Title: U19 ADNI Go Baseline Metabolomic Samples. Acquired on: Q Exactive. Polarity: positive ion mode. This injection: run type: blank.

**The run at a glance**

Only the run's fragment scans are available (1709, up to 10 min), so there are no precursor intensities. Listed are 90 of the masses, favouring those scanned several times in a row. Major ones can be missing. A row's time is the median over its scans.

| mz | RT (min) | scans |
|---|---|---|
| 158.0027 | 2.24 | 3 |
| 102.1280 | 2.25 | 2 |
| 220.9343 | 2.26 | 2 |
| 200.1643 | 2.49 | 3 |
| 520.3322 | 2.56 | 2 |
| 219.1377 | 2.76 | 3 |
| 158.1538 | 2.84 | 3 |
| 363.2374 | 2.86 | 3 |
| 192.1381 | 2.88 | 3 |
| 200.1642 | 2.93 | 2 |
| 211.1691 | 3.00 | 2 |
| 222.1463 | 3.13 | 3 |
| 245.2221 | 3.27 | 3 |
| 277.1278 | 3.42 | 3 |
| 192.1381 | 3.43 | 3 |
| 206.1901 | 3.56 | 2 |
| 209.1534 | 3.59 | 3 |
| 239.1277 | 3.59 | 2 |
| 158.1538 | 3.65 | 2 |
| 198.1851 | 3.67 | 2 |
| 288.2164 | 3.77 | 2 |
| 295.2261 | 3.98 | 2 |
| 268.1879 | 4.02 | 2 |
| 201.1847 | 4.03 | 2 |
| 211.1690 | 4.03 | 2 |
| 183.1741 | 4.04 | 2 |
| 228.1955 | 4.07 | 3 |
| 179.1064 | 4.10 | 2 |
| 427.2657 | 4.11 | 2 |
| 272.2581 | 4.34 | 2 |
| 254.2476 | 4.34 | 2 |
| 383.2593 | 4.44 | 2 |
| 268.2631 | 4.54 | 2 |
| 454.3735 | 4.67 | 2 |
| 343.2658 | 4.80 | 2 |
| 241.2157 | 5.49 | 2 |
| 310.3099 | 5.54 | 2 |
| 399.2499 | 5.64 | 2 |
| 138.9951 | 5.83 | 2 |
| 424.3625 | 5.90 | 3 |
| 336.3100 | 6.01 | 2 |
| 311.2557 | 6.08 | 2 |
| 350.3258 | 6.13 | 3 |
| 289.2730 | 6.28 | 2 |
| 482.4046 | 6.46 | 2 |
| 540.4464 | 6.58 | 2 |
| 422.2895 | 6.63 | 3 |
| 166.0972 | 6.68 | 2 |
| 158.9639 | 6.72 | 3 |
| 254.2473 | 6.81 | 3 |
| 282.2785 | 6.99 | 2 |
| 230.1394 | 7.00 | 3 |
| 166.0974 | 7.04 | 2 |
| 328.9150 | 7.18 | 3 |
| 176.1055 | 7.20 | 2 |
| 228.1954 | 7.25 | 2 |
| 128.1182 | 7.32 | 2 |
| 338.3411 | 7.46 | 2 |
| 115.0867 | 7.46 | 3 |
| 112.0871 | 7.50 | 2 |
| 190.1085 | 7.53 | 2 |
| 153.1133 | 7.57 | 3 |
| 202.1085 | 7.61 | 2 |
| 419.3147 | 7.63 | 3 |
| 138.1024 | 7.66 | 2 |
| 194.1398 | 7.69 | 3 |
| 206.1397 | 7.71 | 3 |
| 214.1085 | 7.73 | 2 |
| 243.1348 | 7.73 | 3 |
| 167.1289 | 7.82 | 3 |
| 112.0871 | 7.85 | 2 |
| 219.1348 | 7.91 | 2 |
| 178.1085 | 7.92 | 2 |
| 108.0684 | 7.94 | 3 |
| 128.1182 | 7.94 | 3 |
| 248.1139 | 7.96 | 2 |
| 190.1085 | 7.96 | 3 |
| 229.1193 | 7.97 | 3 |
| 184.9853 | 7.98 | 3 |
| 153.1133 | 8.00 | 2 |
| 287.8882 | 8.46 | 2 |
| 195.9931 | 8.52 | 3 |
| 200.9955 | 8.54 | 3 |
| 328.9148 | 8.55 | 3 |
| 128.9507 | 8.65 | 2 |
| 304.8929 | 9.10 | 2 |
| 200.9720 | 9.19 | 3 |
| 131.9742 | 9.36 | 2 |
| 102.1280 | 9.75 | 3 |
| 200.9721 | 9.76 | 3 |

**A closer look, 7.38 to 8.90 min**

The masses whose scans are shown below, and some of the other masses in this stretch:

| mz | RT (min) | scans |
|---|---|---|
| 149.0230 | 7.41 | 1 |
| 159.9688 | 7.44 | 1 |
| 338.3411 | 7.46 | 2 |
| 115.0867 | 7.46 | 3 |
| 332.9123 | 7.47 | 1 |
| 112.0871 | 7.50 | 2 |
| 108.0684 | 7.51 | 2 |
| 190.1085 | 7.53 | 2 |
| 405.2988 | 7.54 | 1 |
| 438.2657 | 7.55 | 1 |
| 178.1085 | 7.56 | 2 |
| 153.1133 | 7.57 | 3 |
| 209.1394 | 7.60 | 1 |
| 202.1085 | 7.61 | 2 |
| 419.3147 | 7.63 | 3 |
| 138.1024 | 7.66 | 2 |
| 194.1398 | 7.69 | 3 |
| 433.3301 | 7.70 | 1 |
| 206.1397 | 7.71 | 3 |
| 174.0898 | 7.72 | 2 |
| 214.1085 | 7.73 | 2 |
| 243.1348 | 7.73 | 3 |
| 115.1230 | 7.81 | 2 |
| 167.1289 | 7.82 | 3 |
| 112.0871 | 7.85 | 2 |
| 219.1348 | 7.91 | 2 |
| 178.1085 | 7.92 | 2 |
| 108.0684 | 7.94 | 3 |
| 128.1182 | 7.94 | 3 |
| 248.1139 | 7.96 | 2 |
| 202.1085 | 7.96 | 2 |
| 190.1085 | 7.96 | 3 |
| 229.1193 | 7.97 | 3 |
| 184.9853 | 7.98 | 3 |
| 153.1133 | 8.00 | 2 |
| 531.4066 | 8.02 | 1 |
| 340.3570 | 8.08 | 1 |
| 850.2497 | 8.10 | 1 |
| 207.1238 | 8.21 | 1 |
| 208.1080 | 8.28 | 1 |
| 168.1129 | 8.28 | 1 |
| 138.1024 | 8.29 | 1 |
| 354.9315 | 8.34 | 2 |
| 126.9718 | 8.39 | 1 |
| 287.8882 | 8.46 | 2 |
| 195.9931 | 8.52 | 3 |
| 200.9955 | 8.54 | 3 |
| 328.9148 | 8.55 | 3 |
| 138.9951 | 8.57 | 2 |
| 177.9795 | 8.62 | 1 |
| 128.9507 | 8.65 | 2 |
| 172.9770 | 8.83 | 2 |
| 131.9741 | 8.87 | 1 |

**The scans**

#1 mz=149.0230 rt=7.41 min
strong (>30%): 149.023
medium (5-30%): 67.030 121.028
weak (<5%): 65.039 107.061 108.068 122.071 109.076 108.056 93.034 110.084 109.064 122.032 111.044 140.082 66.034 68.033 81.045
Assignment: Ion formula probably C8H5O3+. This scan alone may not settle the call.

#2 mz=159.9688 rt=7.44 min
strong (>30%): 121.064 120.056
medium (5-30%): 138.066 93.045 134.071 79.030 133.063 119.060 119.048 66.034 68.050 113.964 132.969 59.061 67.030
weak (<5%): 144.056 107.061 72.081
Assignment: No confident formula. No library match.

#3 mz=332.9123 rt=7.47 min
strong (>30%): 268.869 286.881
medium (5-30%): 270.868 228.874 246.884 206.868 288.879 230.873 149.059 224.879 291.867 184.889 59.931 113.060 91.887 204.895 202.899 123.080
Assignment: Likely inorganic or metal-containing ion.

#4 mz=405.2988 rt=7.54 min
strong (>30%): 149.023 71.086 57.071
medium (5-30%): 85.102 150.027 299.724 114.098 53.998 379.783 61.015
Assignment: Ion C25H41O4+, likely [M+H]+ of C25H40O4; structure open. Likely class: Benzene and substituted derivatives.
Ranked candidates for C25H40O4 [M+H]+: 1-O-heptyl 2-O-(8-methylnonyl) benzene-1,2-dicarboxylate, CCCCCCCOC(=O)c1ccccc1C(=O)OCCCCCCCC(C)C: 0.20; CC(C)CCCCCCCOC(=O)c1ccccc1C(=O)OCCCCC(C)C (in silico): 0.10; CC(C)CCCCCCOC(=O)c1ccccc1C(=O)OCCCCCC(C)C: 0.05; CCCCCCCCCCOC(=O)c1ccccc1C(=O)OC(C(C)C)C(C)C: 0.04; other: 0.61
Annotated peaks: m/z 149.023 C8H5O3+; m/z 85.102 C6H13+; m/z 71.086 C5H11+; m/z 57.071 C4H9+

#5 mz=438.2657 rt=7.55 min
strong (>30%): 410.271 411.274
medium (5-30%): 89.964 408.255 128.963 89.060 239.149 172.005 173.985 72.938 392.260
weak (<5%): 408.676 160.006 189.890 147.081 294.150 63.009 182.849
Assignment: Mass differences fit CO to 410.271. Fragments with one fitting formula: 89.060 C4H9O2+. No confident formula. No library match.

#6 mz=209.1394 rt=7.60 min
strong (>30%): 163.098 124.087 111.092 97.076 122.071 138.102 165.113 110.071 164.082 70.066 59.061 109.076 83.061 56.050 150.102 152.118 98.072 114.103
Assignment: Composition C10H17N4O+; not identified further. This ion alone may not settle the call.
Annotated peaks: m/z 165.113 C8H13N4+ loss of C2H4O; m/z 164.082 C8H10N3O+ loss of C2H7N; m/z 163.098 C8H11N4+ loss of C2H6O; m/z 152.118 C8H14N3+ loss of C2H3NO; m/z 150.102 C8H12N3+ loss of C2H5NO; m/z 138.102 C7H12N3+ loss of C3H5NO; m/z 124.087 C6H10N3+ loss of C4H7NO; m/z 122.071 C6H8N3+ loss of C4H9NO; m/z 114.103 C5H12N3+ loss of C5H5NO; m/z 111.092 C6H11N2+ loss of C4H6N2O; m/z 110.071 C5H8N3+ loss of C5H9NO; m/z 109.076 C6H9N2+; m/z 98.072 C4H8N3+; m/z 97.076 C5H9N2+; m/z 83.061 C4H7N2+; m/z 70.066 C4H8N+; m/z 59.061 C2H7N2+; m/z 56.050 C3H6N+

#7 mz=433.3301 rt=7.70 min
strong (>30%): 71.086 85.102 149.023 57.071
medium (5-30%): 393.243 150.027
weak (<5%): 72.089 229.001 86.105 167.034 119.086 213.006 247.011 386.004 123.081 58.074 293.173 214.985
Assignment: Ion C27H45O4+, likely [M+H]+ of C27H44O4; structure open. Likely class: Benzene and substituted derivatives.
Ranked candidates for C27H44O4 [M+H]+: CC(C)CCCCCCCOC(=O)c1ccccc1C(=O)OCCCCCCC(C)C: 0.14; 2-O-decyl 1-O-nonyl benzene-1,2-dicarboxylate, CCCCCCCCCCOC(=O)c1ccccc1C(=O)OCCCCCCCCC: 0.09; other: 0.77
Annotated peaks: m/z 149.023 C8H5O3+; m/z 85.102 C6H13+; m/z 71.086 C5H11+; m/z 57.071 C4H9+

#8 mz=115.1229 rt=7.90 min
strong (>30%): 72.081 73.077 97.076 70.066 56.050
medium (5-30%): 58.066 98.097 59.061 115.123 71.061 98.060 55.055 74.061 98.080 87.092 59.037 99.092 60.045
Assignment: Ion C6H15N2+, likely [M+H]+ of C6H14N2; structure open.
Annotated peaks: m/z 115.123 C6H15N2+ (precursor); m/z 99.092 C5H11N2+ loss of CH4; m/z 98.097 C6H12N+ loss of NH3; m/z 87.092 C4H11N2+ loss of C2H4; m/z 73.077 C3H9N2+ loss of C3H6; m/z 72.081 C4H10N+ loss of C2H5N; m/z 71.061 C3H7N2+ loss of C3H8; m/z 70.066 C4H8N+ loss of C2H7N; m/z 59.061 C2H7N2+ loss of C4H8; m/z 58.066 C3H8N+ loss of C3H7N; m/z 56.050 C3H6N+ loss of C3H9N; m/z 55.055 C4H7+ loss of C2H8N2

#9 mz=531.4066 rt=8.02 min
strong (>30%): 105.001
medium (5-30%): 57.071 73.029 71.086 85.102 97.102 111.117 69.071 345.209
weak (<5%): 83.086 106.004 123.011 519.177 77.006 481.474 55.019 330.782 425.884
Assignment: Likely CCCCCCCCCCCCOC(=O)CCSCCC(=O)OCCCCCCC(O)CCCCC or a close isomer (C30H58O5S, [M+H]+).
Annotated peaks: m/z 345.209 C18H33O4S+; m/z 111.117 C8H15+; m/z 105.001 C3H5O2S+; m/z 97.102 C7H13+; m/z 85.102 C6H13+; m/z 83.086 C6H11+; m/z 73.029 C3H5O2+; m/z 71.086 C5H11+; m/z 69.071 C5H9+; m/z 57.071 C4H9+

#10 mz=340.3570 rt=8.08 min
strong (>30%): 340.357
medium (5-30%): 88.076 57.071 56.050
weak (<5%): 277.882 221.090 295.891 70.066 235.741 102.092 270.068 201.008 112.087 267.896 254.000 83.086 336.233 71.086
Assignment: Ion C22H46NO+, likely [M+H]+ of C22H45NO; structure open.
Ranked candidates for C22H45NO [M+H]+: 4-octadecylmorpholine, CCCCCCCCCCCCCCCCCCN1CCOCC1: 0.28; Docosanamide, CCCCCCCCCCCCCCCCCCCCCC(N)=O: 0.07; other: 0.65
Annotated peaks: m/z 340.357 C22H46NO+ (precursor); m/z 102.092 C5H12NO+; m/z 88.076 C4H10NO+; m/z 83.086 C6H11+; m/z 71.086 C5H11+; m/z 70.066 C4H8N+; m/z 57.071 C4H9+; m/z 56.050 C3H6N+

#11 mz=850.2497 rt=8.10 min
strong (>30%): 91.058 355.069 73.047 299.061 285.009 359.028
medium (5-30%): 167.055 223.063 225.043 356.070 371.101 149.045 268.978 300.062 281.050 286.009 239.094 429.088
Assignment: Likely siloxane background ion.

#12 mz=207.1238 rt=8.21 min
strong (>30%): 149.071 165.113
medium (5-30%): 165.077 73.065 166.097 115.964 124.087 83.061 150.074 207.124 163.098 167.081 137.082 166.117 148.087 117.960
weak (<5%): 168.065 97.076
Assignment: Ion formula probably C10H15N4O+.
Annotated peaks: m/z 207.124 C10H15N4O+ (precursor); m/z 166.097 C8H12N3O+ loss of C2H3N; m/z 165.113 C8H13N4+ loss of C2H2O; m/z 165.077 C7H9N4O+ loss of C3H6; m/z 163.098 C8H11N4+ loss of C2H4O; m/z 149.071 C8H9N2O+ loss of C2H6N2; m/z 148.087 C8H10N3+ loss of C2H5NO; m/z 137.082 C6H9N4+ loss of C4H6O; m/z 124.087 C6H10N3+ loss of C4H5NO; m/z 97.076 C5H9N2+; m/z 83.061 C4H7N2+; m/z 73.065 C4H9O+

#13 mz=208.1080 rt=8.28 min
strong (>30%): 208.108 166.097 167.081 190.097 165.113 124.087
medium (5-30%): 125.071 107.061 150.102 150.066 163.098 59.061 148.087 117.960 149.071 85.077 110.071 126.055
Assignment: Composition C10H14N3O2+; not identified further.
Annotated peaks: m/z 208.108 C10H14N3O2+ (precursor); m/z 190.097 C10H12N3O+ loss of H2O; m/z 167.081 C8H11N2O2+ loss of C2H3N; m/z 166.097 C8H12N3O+ loss of C2H2O; m/z 150.102 C8H12N3+ loss of C2H2O2; m/z 150.066 C7H8N3O+ loss of C3H6O; m/z 149.071 C8H9N2O+ loss of C2H5NO; m/z 148.087 C8H10N3+ loss of C2H4O2; m/z 126.055 C6H8NO2+ loss of C4H6N2; m/z 125.071 C6H9N2O+ loss of C4H5NO; m/z 124.087 C6H10N3+ loss of C4H4O2; m/z 110.071 C5H8N3+ loss of C5H6O2; m/z 107.061 C6H7N2+; m/z 85.077 C4H9N2+; m/z 59.061 C2H7N2+

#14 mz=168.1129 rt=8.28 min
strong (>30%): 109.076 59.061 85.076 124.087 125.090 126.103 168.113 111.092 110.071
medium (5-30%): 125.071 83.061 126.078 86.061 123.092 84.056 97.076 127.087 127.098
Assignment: Ion C8H14N3O+, likely [M+H]+ of C8H13N3O; structure open.
Annotated peaks: m/z 168.113 C8H14N3O+ (precursor); m/z 127.087 C6H11N2O+ loss of C2H3N; m/z 126.103 C6H12N3+ loss of C2H2O; m/z 125.071 C6H9N2O+ loss of C2H5N; m/z 124.087 C6H10N3+ loss of C2H4O; m/z 123.092 C7H11N2+ loss of CH3NO; m/z 111.092 C6H11N2+ loss of C2H3NO; m/z 110.071 C5H8N3+ loss of C3H6O; m/z 109.076 C6H9N2+ loss of C2H5NO; m/z 97.076 C5H9N2+ loss of C3H5NO; m/z 86.061 C4H8NO+ loss of C4H6N2; m/z 85.076 C4H9N2+ loss of C4H5NO; m/z 84.056 C3H6N3+ loss of C5H8O; m/z 83.061 C4H7N2+ loss of C4H7NO; m/z 59.061 C2H7N2+

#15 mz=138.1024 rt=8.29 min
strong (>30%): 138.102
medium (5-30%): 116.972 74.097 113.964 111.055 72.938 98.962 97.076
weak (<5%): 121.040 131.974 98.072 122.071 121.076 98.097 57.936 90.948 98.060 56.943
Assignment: Ion formula probably C7H12N3+.

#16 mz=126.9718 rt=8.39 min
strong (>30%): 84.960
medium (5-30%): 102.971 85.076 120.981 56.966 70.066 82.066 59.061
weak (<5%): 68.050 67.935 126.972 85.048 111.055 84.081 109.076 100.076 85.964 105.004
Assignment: Likely inorganic or metal-containing ion.

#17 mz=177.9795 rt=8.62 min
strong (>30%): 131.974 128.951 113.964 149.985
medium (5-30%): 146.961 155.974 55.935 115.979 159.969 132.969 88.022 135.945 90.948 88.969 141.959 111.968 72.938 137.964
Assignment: Likely inorganic or metal-containing ion.

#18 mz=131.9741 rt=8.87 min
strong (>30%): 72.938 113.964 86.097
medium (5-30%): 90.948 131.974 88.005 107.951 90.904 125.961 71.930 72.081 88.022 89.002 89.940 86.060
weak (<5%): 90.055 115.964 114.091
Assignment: Reads as iron adduct ion (FeC2H6NO2+).

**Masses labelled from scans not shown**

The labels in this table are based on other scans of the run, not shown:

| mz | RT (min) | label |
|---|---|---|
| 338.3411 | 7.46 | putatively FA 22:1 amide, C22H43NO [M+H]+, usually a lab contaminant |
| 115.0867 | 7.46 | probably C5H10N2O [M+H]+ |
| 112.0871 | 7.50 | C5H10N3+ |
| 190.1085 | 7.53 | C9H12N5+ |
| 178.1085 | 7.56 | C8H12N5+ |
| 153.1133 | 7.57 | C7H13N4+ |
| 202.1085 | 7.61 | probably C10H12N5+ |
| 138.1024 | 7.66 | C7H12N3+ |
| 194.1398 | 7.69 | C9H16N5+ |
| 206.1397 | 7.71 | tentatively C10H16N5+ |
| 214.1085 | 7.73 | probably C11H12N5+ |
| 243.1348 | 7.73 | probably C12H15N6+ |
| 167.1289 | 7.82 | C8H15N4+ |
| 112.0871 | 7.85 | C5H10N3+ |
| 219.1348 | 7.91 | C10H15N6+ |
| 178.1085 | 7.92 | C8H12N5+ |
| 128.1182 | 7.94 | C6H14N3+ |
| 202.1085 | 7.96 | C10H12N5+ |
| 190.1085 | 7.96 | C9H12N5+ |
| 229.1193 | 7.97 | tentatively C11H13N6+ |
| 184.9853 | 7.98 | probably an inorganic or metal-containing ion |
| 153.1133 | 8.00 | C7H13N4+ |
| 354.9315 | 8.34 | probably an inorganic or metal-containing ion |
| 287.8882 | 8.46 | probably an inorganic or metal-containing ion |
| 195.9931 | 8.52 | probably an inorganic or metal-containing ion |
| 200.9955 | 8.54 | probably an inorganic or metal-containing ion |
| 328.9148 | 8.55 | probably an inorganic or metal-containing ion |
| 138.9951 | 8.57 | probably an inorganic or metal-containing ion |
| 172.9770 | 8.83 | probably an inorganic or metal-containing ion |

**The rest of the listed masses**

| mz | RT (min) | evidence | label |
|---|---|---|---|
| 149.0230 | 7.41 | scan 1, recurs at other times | tentatively C8H5O3+ (perhaps background, or a peak's tail) |
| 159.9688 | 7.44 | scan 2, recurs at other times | unknown (perhaps background, or a peak's tail) |
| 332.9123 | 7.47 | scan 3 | probably an inorganic or metal-containing ion |
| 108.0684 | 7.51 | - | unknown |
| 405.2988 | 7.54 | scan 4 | probably C25H40O4 [M+H]+ |
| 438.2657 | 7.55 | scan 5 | unknown |
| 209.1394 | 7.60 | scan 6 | probably C10H17N4O+ |
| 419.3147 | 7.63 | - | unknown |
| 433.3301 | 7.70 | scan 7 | probably C27H44O4 [M+H]+ |
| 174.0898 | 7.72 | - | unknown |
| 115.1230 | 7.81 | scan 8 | probably C6H14N2 [M+H]+ |
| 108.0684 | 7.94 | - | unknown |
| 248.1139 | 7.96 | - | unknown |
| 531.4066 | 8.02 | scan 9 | likely CCCCCCCCCCCCOC(=O)CCSCCC(=O)OCCCCCCC(O)CCCCC or an isomer, C30H58O5S [M+H]+, usually a lab contaminant |
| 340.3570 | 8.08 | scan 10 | probably C22H45NO [M+H]+ |
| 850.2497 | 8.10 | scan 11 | probably a siloxane background ion |
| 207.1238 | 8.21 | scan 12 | tentatively C10H15N4O+ |
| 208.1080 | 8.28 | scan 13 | C10H14N3O2+ |
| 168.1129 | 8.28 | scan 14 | probably C8H13N3O [M+H]+ |
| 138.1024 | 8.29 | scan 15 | tentatively C7H12N3+ |
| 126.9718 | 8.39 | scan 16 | probably an inorganic or metal-containing ion |
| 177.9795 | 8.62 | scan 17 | probably an inorganic or metal-containing ion |
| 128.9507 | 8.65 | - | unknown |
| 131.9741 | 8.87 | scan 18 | probably an iron adduct ion |